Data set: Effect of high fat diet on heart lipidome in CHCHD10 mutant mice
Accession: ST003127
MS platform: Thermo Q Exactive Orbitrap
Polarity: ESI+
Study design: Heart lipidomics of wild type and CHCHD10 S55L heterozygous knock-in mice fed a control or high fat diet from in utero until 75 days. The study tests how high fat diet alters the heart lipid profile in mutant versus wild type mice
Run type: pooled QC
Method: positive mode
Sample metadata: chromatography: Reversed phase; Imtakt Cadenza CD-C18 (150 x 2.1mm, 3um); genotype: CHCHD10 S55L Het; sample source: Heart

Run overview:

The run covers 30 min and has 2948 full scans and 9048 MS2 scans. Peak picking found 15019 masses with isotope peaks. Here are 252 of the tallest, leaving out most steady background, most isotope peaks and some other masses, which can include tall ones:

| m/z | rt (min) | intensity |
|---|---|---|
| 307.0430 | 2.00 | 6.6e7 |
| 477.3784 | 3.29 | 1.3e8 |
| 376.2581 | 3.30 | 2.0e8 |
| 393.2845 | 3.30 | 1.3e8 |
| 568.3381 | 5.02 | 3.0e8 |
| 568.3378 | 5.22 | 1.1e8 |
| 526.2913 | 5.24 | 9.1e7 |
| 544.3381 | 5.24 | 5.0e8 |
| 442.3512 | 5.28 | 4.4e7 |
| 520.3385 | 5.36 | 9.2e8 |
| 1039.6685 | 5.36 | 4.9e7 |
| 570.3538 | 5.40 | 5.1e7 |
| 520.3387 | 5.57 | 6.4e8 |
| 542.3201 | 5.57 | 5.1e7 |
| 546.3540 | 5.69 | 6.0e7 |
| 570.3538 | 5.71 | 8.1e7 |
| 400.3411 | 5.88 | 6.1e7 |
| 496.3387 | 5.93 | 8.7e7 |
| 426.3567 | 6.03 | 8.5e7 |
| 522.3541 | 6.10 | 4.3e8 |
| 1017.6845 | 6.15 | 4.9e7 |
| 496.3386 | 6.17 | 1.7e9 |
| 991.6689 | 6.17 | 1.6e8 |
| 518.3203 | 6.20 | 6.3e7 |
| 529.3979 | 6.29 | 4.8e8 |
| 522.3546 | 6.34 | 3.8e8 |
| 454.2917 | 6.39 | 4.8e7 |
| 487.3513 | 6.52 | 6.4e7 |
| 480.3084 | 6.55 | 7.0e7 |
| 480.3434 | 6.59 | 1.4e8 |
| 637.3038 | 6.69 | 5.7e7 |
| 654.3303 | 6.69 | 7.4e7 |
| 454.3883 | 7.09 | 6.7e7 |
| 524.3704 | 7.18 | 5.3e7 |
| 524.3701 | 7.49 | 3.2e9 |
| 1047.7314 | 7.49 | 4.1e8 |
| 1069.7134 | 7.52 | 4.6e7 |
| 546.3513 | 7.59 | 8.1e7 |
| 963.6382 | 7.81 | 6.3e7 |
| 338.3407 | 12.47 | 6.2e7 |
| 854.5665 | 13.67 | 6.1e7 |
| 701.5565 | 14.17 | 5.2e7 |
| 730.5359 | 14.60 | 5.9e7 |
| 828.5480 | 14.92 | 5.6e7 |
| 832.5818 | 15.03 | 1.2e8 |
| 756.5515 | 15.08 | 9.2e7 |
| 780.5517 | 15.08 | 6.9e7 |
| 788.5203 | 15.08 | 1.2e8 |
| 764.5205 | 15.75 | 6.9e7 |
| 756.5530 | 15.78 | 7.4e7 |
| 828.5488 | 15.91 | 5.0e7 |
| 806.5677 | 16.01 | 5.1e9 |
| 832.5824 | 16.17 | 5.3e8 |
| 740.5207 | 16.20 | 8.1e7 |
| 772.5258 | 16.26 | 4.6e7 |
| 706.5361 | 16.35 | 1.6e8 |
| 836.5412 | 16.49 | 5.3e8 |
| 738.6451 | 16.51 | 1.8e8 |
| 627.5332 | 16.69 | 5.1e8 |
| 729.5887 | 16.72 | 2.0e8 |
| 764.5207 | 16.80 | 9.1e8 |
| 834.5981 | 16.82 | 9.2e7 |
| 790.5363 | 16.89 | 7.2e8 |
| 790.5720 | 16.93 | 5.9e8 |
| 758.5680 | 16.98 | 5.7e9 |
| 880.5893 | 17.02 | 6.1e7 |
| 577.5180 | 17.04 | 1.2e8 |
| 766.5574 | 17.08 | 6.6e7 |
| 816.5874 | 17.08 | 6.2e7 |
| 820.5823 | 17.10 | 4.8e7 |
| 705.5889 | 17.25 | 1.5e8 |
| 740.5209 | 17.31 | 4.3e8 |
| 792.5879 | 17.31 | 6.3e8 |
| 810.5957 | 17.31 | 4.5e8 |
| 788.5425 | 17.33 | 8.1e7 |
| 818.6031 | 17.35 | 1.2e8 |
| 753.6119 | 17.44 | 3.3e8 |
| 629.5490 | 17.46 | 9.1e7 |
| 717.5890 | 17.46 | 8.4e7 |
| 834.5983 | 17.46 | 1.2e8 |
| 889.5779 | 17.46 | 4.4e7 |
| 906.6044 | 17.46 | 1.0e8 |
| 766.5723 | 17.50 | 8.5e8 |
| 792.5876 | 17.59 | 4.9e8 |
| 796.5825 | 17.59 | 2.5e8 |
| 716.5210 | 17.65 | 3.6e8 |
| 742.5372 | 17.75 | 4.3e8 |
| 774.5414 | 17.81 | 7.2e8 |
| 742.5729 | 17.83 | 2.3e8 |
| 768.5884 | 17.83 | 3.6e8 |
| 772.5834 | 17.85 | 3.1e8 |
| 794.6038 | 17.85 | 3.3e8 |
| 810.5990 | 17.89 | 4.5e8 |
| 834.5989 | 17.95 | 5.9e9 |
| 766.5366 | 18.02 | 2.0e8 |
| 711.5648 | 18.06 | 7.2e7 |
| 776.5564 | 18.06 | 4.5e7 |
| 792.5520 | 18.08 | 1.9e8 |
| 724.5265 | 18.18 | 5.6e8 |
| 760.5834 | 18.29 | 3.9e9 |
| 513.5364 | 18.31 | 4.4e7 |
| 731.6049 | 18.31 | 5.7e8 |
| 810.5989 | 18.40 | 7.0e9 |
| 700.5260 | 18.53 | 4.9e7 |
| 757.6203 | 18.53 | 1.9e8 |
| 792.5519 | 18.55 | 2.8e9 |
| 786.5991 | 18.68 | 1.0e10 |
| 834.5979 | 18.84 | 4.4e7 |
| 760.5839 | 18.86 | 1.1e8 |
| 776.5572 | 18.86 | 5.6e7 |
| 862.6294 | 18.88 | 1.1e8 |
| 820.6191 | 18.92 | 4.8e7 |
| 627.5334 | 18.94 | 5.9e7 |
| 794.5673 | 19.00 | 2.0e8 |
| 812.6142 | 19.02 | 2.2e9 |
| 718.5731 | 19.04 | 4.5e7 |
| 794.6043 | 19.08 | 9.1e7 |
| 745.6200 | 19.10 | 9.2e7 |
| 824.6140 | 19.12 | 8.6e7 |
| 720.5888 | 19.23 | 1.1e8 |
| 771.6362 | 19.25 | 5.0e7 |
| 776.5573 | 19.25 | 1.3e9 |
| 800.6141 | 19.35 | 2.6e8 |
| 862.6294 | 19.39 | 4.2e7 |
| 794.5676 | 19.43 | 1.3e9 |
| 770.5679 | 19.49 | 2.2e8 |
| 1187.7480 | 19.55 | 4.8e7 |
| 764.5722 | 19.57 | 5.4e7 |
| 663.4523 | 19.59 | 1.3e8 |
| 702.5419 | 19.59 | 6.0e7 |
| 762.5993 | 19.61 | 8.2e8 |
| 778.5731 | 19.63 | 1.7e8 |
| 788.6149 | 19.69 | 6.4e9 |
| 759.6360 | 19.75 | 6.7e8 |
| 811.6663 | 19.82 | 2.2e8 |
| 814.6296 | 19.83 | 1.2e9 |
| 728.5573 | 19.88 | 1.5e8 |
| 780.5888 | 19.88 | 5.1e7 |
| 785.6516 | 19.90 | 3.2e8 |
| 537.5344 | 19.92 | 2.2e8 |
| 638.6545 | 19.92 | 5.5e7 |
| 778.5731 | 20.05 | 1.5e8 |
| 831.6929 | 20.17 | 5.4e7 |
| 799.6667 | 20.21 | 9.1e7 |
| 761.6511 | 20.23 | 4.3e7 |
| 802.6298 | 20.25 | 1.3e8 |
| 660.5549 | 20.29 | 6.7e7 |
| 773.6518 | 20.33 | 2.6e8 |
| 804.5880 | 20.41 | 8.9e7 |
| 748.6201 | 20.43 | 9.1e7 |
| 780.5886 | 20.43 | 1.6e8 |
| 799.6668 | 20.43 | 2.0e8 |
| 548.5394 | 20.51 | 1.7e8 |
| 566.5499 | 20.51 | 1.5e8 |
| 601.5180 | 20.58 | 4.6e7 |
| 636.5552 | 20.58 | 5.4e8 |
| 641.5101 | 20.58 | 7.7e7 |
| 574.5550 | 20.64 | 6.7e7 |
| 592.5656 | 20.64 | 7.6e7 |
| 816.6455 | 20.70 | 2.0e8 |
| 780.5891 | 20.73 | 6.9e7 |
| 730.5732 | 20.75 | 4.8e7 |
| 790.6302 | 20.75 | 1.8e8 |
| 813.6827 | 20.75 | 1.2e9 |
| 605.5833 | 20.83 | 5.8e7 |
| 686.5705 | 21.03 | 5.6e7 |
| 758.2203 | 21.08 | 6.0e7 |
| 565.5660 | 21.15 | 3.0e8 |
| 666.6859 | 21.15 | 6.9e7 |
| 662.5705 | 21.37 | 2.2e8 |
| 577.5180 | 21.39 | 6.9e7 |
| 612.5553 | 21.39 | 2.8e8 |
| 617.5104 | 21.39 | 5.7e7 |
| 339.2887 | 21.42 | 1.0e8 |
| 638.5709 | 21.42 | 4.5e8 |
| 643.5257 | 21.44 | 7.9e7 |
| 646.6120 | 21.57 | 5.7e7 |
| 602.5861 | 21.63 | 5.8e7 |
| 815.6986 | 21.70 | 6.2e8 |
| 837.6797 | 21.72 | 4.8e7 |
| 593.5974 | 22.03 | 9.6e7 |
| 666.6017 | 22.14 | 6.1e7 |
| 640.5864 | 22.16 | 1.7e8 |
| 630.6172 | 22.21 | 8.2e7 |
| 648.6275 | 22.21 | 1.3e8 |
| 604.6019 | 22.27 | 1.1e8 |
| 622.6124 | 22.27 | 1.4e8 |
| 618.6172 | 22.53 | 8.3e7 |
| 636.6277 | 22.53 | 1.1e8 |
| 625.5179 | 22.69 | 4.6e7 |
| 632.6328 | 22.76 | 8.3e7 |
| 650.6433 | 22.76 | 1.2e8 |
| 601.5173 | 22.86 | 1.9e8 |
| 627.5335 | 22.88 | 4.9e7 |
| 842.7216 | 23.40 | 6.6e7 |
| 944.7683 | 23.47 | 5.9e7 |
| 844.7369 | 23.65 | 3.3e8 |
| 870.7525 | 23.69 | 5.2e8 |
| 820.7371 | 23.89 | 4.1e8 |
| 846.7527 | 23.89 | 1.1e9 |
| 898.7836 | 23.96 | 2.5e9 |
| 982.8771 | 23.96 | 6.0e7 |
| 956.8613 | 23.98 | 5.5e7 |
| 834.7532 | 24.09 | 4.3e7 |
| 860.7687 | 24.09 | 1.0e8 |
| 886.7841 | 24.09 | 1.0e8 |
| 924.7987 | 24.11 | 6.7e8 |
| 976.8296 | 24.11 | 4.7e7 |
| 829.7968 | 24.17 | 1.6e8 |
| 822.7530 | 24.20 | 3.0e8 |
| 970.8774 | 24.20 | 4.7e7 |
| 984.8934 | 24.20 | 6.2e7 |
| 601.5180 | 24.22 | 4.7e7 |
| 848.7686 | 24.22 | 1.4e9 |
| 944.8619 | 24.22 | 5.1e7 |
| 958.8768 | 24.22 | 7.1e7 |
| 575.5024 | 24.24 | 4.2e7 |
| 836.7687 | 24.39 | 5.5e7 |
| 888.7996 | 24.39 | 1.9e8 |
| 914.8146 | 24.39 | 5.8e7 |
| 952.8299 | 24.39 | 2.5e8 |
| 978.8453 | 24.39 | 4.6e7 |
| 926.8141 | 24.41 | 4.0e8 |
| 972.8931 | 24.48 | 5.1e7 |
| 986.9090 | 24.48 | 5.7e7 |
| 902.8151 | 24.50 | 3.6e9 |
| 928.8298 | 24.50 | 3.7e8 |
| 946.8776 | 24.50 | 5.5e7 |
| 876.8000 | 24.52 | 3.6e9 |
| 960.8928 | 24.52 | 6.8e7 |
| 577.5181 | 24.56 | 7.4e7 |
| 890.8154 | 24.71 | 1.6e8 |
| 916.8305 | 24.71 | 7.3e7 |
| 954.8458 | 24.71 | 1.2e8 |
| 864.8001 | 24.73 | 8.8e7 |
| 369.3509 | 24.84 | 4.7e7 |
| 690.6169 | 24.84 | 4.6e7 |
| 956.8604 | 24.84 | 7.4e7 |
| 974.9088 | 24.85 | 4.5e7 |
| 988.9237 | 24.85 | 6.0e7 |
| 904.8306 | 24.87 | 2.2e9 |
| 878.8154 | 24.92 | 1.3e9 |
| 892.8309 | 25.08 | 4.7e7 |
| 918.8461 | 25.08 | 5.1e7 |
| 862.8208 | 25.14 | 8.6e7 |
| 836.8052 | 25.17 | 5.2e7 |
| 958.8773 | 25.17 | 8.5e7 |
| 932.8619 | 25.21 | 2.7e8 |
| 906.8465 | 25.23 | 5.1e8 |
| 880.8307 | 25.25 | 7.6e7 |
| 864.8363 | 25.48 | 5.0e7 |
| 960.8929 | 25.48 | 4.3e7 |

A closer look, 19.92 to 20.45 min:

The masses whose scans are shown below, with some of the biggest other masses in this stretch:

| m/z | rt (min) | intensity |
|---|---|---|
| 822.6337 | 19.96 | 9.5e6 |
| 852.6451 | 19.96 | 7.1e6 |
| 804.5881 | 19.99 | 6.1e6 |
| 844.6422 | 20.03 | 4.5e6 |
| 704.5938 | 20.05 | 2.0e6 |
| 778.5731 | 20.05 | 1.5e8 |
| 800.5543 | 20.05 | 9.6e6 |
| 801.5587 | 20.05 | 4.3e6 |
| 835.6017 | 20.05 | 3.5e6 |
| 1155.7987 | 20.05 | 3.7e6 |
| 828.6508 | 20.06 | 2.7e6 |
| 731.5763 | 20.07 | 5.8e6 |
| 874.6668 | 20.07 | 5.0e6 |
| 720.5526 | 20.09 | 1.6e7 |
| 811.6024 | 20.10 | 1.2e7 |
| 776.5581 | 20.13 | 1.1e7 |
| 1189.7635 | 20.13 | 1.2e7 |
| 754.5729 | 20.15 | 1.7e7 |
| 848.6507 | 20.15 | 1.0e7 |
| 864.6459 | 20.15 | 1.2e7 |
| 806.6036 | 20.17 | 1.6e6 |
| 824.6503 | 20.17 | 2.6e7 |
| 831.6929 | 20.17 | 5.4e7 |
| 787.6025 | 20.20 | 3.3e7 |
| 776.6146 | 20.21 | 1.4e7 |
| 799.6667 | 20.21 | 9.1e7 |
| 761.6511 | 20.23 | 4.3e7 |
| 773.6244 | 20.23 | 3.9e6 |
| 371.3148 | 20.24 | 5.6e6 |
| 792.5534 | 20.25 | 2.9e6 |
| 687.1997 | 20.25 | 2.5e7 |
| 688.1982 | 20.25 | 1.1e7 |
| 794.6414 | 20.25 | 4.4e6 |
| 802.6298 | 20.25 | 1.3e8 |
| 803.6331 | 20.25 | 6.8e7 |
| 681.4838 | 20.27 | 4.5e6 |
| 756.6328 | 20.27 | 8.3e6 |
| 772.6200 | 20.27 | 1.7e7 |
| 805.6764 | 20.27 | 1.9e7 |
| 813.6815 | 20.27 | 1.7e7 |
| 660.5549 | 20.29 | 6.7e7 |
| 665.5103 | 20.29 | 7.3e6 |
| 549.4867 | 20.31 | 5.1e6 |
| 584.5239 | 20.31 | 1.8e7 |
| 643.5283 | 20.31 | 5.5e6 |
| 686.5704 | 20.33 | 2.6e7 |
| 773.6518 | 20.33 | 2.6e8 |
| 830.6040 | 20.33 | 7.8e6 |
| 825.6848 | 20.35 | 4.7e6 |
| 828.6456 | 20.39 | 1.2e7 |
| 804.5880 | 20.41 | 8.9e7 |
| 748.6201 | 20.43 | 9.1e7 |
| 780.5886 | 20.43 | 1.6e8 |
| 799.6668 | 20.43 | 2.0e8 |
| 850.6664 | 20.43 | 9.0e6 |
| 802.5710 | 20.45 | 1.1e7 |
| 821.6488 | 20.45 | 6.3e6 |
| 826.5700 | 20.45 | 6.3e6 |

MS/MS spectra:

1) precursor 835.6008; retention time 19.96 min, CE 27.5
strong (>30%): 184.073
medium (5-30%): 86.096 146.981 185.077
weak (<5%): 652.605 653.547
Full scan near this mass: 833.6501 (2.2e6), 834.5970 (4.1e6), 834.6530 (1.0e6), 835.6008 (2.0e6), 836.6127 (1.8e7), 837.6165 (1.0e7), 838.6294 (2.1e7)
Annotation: Likely the lipid PC 40:6 (C48H84NO8P, [M+H]+). What was isolated is the M+1 isotope of that ion.

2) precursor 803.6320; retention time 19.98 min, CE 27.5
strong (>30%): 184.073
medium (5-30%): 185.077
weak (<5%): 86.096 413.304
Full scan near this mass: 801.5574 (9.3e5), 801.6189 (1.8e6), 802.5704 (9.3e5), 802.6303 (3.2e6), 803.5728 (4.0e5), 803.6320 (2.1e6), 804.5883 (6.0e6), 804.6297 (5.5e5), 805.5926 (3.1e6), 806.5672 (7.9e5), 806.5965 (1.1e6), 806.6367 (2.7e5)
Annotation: Likely the lipid PC 37:1 (C45H88NO8P, [M+H]+). What was isolated is the M+1 isotope of that ion.

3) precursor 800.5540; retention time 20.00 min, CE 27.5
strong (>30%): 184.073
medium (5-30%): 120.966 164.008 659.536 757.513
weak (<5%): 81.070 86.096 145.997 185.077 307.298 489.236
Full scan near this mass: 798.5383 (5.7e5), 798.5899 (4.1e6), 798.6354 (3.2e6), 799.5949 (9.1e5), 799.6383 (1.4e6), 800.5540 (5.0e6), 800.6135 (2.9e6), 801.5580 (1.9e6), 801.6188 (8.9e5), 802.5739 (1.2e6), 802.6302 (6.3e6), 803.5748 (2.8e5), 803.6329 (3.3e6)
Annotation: Tentative composition C45H80NNaO7P+. A better scan would help confirm this.
Peak formulas, by exact mass:
757.513 C43H75NaO7P+
659.536 C43H72NaO3+
489.236 C25H39NaO6P+
164.008 C2H8NNaO4P+

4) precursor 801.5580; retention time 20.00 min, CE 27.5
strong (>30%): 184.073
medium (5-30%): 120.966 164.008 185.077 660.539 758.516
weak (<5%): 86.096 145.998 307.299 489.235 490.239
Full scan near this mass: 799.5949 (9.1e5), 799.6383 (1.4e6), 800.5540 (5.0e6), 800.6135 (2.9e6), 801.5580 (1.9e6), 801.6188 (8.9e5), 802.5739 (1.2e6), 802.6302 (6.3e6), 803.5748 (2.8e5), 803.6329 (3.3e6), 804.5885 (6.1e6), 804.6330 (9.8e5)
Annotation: Tentative composition C45H80NNaO7P+. Likely class: Glycerophospholipids. What was isolated is the M+1 isotope of that ion.

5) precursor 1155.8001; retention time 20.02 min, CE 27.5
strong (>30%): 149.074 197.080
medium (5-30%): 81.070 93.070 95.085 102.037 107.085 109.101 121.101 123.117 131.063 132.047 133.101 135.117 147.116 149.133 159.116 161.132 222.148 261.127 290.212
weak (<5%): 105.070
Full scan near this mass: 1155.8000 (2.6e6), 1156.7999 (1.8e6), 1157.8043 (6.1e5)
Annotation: Small ions: 161.132 C12H17+, 159.116 C12H15+, 149.133 C11H17+, 147.116 C11H15+, 135.117 C10H15+, 133.101 C10H13+, 123.117 C9H15+, 121.101 C9H13+, 109.101 C8H13+, 107.085 C8H11+, 95.085 C7H11+, 93.070 C7H9+, 81.070 C6H9+.

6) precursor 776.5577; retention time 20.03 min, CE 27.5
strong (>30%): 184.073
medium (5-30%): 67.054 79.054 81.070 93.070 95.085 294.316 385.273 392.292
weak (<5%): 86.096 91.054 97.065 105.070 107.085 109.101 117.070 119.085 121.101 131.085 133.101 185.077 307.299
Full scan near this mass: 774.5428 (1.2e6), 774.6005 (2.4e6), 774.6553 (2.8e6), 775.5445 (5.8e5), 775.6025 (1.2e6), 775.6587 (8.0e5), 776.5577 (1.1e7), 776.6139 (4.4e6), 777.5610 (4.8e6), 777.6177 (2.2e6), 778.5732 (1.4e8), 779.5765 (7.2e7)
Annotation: Tentative composition C45H79NO7P+. Likely class: Glycerophospholipids.
Peak formulas, by exact mass:
392.292 C20H43NO4P+
385.273 C25H37O3+
294.316 C20H40N+
119.085 C9H11+
95.085 C7H11+
93.070 C7H9+
91.054 C7H7+
81.070 C6H9+
79.054 C6H7+
67.054 C5H7+

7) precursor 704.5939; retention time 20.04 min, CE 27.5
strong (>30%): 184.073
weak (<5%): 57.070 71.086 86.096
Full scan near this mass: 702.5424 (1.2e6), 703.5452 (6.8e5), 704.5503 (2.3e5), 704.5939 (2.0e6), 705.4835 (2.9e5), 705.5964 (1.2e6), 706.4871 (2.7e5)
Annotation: Tentative composition C40H83NO6P+. A better scan would help confirm this.

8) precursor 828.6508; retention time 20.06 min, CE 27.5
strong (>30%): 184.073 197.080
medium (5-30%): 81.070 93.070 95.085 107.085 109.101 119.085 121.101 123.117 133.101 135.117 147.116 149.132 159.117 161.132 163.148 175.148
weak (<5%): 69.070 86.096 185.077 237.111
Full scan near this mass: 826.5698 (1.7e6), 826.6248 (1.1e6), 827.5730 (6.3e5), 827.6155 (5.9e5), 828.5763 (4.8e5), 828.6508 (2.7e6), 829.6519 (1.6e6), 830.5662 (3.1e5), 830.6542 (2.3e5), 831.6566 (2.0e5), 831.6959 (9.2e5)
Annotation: Small ions: 163.148 C12H19+, 161.132 C12H17+, 159.117 C12H15+, 149.132 C11H17+, 147.116 C11H15+, 135.117 C10H15+, 133.101 C10H13+, 123.117 C9H15+, 121.101 C9H13+, 119.085 C9H11+, 109.101 C8H13+, 107.085 C8H11+, 95.085 C7H11+, 93.070 C7H9+, 81.070 C6H9+.

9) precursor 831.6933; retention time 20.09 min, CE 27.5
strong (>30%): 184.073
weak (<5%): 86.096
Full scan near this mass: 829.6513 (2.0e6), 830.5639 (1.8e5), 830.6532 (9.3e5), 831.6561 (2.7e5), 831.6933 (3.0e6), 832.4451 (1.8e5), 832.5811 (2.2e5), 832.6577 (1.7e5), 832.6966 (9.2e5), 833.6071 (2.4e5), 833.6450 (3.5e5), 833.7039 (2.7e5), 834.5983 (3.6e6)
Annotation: C47H96N2O7P+; most likely C47H95N2O7P as [M+H]+. No structure assigned.

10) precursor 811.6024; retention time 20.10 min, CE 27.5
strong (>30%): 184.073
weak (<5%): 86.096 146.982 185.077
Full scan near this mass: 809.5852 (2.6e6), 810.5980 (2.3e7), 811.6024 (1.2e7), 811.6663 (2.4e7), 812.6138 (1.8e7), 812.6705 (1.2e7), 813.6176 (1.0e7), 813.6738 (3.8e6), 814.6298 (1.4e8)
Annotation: Likely the lipid PC 38:4 (C46H84NO8P, [M+H]+). What was isolated is the M+1 isotope of that ion. The spectrum may be mixed.

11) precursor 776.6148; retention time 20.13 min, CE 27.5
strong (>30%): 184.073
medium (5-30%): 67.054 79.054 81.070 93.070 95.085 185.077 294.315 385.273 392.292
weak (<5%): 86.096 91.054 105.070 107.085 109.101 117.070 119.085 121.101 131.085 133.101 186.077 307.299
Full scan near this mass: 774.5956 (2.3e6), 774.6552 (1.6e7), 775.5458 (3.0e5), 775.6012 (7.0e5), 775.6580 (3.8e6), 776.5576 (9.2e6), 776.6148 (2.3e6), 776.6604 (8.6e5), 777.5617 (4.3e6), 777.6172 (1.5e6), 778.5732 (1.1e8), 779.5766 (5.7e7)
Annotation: Tentative composition C43H87NO8P+. The spectrum may be mixed.
Peak formulas, by exact mass:
392.292 C20H43NO4P+
385.273 C25H37O3+
307.299 C21H39O+
294.315 C20H40N+
131.085 C10H11+
121.101 C9H13+
119.085 C9H11+
107.085 C8H11+
105.070 C8H9+
95.085 C7H11+
93.070 C7H9+
91.054 C7H7+
81.070 C6H9+
79.054 C6H7+
67.054 C5H7+

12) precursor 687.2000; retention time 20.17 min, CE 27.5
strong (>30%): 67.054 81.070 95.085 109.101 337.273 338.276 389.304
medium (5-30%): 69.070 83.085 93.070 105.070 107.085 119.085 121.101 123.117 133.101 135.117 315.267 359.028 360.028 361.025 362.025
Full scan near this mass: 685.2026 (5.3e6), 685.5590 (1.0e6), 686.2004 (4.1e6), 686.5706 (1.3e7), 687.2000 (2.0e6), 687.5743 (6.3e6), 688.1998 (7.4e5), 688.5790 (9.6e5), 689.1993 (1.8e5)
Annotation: Small ions: 135.117 C10H15+, 133.101 C10H13+, 123.117 C9H15+, 121.101 C9H13+, 119.085 C9H11+, 109.101 C8H13+, 107.085 C8H11+, 105.070 C8H9+, 95.085 C7H11+, 93.070 C7H9+, 83.085 C6H11+, 81.070 C6H9+, 69.070 C5H9+, 67.054 C5H7+. The spectrum may be mixed.

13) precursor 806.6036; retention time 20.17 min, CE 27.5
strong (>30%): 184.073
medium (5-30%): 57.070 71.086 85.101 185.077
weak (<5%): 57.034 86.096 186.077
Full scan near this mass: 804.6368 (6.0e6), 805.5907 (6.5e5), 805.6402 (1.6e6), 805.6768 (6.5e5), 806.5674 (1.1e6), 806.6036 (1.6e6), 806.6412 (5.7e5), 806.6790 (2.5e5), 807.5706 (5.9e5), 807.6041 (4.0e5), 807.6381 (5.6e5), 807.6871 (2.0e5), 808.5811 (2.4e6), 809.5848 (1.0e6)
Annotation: Tentative composition C47H85NO7P+. The spectrum may be mixed.
Peak formulas, by exact mass:
85.101 C6H13+
71.086 C5H11+
57.070 C4H9+

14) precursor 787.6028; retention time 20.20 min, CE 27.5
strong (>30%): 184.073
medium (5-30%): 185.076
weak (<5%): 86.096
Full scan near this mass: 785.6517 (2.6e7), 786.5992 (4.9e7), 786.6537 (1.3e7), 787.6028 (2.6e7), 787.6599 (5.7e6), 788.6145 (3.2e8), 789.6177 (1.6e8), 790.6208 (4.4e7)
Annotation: Ion formula C44H85NO8P+; adduct and structure open. What was isolated is the M+1 isotope of that ion.

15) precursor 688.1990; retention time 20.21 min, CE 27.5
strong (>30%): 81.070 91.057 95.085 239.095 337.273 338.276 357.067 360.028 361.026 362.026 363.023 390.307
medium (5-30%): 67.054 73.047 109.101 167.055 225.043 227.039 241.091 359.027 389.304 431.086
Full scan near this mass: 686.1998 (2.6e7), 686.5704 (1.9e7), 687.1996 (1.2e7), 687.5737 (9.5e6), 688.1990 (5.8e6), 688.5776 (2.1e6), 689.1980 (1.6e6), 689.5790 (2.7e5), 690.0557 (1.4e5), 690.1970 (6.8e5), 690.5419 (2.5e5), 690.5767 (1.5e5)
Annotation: Small ions: 109.101 C8H13+, 95.085 C7H11+, 81.070 C6H9+, 67.054 C5H7+. The spectrum may be mixed.

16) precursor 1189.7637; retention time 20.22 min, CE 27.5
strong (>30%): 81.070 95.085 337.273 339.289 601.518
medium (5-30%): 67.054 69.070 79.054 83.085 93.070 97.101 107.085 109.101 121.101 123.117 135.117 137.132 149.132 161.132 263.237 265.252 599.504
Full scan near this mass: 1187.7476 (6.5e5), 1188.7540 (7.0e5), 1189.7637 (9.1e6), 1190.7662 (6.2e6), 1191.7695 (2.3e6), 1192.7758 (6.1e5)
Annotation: C63H115O16P2+; most likely C63H114O16P2 as [M+H]+. No structure assigned. Likely class: Glycerophospholipids.
Peak formulas, by exact mass:
339.289 C21H39O3+
337.273 C21H37O3+
265.252 C18H33O+
263.237 C18H31O+
161.132 C12H17+
149.132 C11H17+
137.132 C10H17+
135.117 C10H15+
123.117 C9H15+
121.101 C9H13+
109.101 C8H13+
107.085 C8H11+
97.101 C7H13+
95.085 C7H11+
93.070 C7H9+
83.085 C6H11+
81.070 C6H9+
79.054 C6H7+
69.070 C5H9+
67.054 C5H7+

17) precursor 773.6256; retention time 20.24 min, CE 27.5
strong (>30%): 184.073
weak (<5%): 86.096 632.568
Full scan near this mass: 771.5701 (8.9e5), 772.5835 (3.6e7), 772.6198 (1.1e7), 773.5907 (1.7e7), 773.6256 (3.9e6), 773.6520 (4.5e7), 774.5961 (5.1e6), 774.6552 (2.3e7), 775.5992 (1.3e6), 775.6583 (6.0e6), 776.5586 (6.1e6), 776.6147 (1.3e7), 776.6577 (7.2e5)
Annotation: Likely the lipid PC O-36:2 (C44H86NO7P, [M+H]+). What was isolated is the M+1 isotope of that ion. The spectrum may be mixed.

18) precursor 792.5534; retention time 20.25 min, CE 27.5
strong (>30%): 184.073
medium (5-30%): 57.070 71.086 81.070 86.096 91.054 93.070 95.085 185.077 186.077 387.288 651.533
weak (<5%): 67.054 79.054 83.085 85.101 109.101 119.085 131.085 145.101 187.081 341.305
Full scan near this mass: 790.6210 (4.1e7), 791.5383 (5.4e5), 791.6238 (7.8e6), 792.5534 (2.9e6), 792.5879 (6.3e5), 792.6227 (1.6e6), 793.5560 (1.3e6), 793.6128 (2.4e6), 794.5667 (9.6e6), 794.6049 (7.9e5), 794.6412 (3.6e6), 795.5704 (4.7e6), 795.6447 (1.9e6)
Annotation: Tentative composition C45H79NO8P+.
Peak formulas, by exact mass:
651.533 C43H71O4+
387.288 C25H39O3+
131.085 C10H11+
109.101 C8H13+
95.085 C7H11+
93.070 C7H9+
91.054 C7H7+
86.096 C5H12N+
85.101 C6H13+
81.070 C6H9+
71.086 C5H11+
67.054 C5H7+
57.070 C4H9+

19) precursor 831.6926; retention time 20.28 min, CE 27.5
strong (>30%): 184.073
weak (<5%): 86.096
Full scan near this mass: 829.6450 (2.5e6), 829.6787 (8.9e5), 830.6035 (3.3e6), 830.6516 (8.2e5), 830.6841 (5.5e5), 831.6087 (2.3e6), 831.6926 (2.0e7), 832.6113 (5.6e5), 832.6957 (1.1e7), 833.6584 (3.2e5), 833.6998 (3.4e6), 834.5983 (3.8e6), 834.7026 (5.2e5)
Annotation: Tentative composition C47H96N2O7P+. Another ion of the same compound would help confirm this.

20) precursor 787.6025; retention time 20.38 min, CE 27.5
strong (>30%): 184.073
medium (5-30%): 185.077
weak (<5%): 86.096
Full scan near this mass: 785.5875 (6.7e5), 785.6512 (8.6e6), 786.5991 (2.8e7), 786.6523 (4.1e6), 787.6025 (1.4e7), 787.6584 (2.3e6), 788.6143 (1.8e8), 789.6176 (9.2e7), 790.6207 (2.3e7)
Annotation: Ion formula C44H85NO8P+; adduct and structure open. Likely class: Glycerophospholipids. What was isolated is the M+1 isotope of that ion.

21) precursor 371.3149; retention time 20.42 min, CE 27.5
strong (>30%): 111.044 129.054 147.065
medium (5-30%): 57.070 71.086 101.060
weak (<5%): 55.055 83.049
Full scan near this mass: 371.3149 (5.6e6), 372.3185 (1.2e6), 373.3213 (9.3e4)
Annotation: C22H42O4, seen as [M+H]+. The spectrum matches Di(2-ethylhexyl) adipate, CCCCC(CC)COC(=O)CCCCC(=O)OCC(CC)CCCC (MSI level 2). (Lipids and lipid-like molecules / Fatty Acyls).
Peak formulas, by exact mass:
147.065 C6H11O4+
129.054 C6H9O3+
111.044 C6H7O2+
101.060 C5H9O2+
71.086 C5H11+
57.070 C4H9+ (piece *CCCC)
55.055 C4H7+

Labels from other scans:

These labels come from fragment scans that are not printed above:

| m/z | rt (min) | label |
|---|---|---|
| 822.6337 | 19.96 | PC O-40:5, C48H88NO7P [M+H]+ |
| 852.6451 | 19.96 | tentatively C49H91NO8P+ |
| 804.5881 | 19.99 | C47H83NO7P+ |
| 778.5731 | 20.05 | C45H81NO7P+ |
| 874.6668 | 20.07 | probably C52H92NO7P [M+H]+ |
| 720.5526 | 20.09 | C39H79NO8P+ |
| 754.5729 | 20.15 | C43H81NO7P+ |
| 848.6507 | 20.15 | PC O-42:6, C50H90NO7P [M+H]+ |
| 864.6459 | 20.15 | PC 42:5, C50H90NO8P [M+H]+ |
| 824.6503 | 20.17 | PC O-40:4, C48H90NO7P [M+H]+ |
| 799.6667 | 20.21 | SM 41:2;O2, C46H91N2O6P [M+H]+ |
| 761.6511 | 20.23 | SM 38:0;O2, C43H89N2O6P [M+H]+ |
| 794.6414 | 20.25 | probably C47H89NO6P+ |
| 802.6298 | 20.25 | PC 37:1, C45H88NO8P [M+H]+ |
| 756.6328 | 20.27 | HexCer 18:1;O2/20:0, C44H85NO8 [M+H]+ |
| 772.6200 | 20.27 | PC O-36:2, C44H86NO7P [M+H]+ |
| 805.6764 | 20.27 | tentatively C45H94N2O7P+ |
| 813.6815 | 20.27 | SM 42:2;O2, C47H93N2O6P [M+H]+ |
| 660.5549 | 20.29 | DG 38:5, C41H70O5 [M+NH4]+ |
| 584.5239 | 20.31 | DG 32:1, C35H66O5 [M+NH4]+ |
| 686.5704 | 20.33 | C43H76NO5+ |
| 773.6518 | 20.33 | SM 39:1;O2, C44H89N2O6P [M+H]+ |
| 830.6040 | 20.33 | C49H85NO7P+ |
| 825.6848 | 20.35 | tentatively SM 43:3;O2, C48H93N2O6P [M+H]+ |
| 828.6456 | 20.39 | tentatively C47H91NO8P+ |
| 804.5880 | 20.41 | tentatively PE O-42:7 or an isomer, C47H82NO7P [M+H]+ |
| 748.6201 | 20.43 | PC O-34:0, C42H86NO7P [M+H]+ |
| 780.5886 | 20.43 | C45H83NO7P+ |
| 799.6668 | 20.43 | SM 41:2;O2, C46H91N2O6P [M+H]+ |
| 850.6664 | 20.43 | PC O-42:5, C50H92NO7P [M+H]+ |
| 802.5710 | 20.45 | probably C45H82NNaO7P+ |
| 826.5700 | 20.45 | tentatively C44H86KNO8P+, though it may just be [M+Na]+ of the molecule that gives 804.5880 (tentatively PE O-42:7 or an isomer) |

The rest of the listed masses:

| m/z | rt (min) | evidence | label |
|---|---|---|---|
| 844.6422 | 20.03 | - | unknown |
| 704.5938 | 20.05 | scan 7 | tentatively C40H83NO6P+ |
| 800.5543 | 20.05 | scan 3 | tentatively C45H80NNaO7P+ |
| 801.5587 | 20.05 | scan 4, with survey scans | probably an isotope peak of 800.5543 |
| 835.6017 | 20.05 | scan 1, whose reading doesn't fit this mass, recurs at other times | unknown (perhaps background, or a peak's tail) |
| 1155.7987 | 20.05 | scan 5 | unknown |
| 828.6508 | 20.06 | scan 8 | unknown |
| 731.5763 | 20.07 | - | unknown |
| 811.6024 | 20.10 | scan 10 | perhaps an isotope peak of C46H85NO8P+ |
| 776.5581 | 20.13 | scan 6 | tentatively C45H79NO7P+ |
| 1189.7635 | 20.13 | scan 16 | probably C63H114O16P2 [M+H]+ |
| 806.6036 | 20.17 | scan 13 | tentatively C47H85NO7P+ (the spectrum may be mixed) |
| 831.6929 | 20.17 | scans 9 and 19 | probably C47H95N2O7P [M+H]+ |
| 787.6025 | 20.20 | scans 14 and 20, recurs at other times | perhaps an isotope peak of C44H85NO8P+ (perhaps background, or a peak's tail) |
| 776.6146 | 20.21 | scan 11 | tentatively C43H87NO8P+ (the spectrum may be mixed) |
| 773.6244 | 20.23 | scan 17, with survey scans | probably an isotope peak of 772.6200 |
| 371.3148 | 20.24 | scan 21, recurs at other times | putatively Di(2-ethylhexyl) adipate, C22H42O4 [M+H]+, usually a lab contaminant (perhaps background, or a peak's tail) |
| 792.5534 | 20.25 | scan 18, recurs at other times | tentatively C45H79NO8P+ (perhaps background, or a peak's tail) |
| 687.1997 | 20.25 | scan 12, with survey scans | probably an isotope peak of 684.2016 |
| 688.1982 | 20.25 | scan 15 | unknown |
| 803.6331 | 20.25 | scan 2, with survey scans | probably an isotope peak of 802.6298 |
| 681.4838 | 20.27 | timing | probably [M+K]+ of the molecule that gives 660.5549 (DG 38:5) |
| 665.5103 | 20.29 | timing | probably [M+Na]+ of the molecule that gives 660.5549 (DG 38:5) |
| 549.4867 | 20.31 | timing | probably [M+H-H2O]+ of the molecule that gives 584.5239 (DG 32:1) |
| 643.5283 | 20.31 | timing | probably [M+H]+ of the molecule that gives 660.5549 (DG 38:5) |
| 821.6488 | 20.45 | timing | probably [M+Na]+ of the molecule that gives 799.6668 (SM 41:2;O2) |

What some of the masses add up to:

- At 20.29 min, 4 masses probably come from one molecule, DG 38:5 (C41H70O5): 660.5549 [M+NH4]+, 643.5283 [M+H]+, 665.5103 [M+Na]+ and 681.4838 [M+K]+.
- At 20.31 min, 2 masses probably come from one molecule, DG 32:1 (C35H66O5): 584.5239 [M+NH4]+ and 549.4867 [M+H-H2O]+.
- At 20.43 min, 2 masses probably come from one molecule, SM 41:2;O2 (C46H91N2O6P): 799.6668 [M+H]+ and 821.6488 [M+Na]+.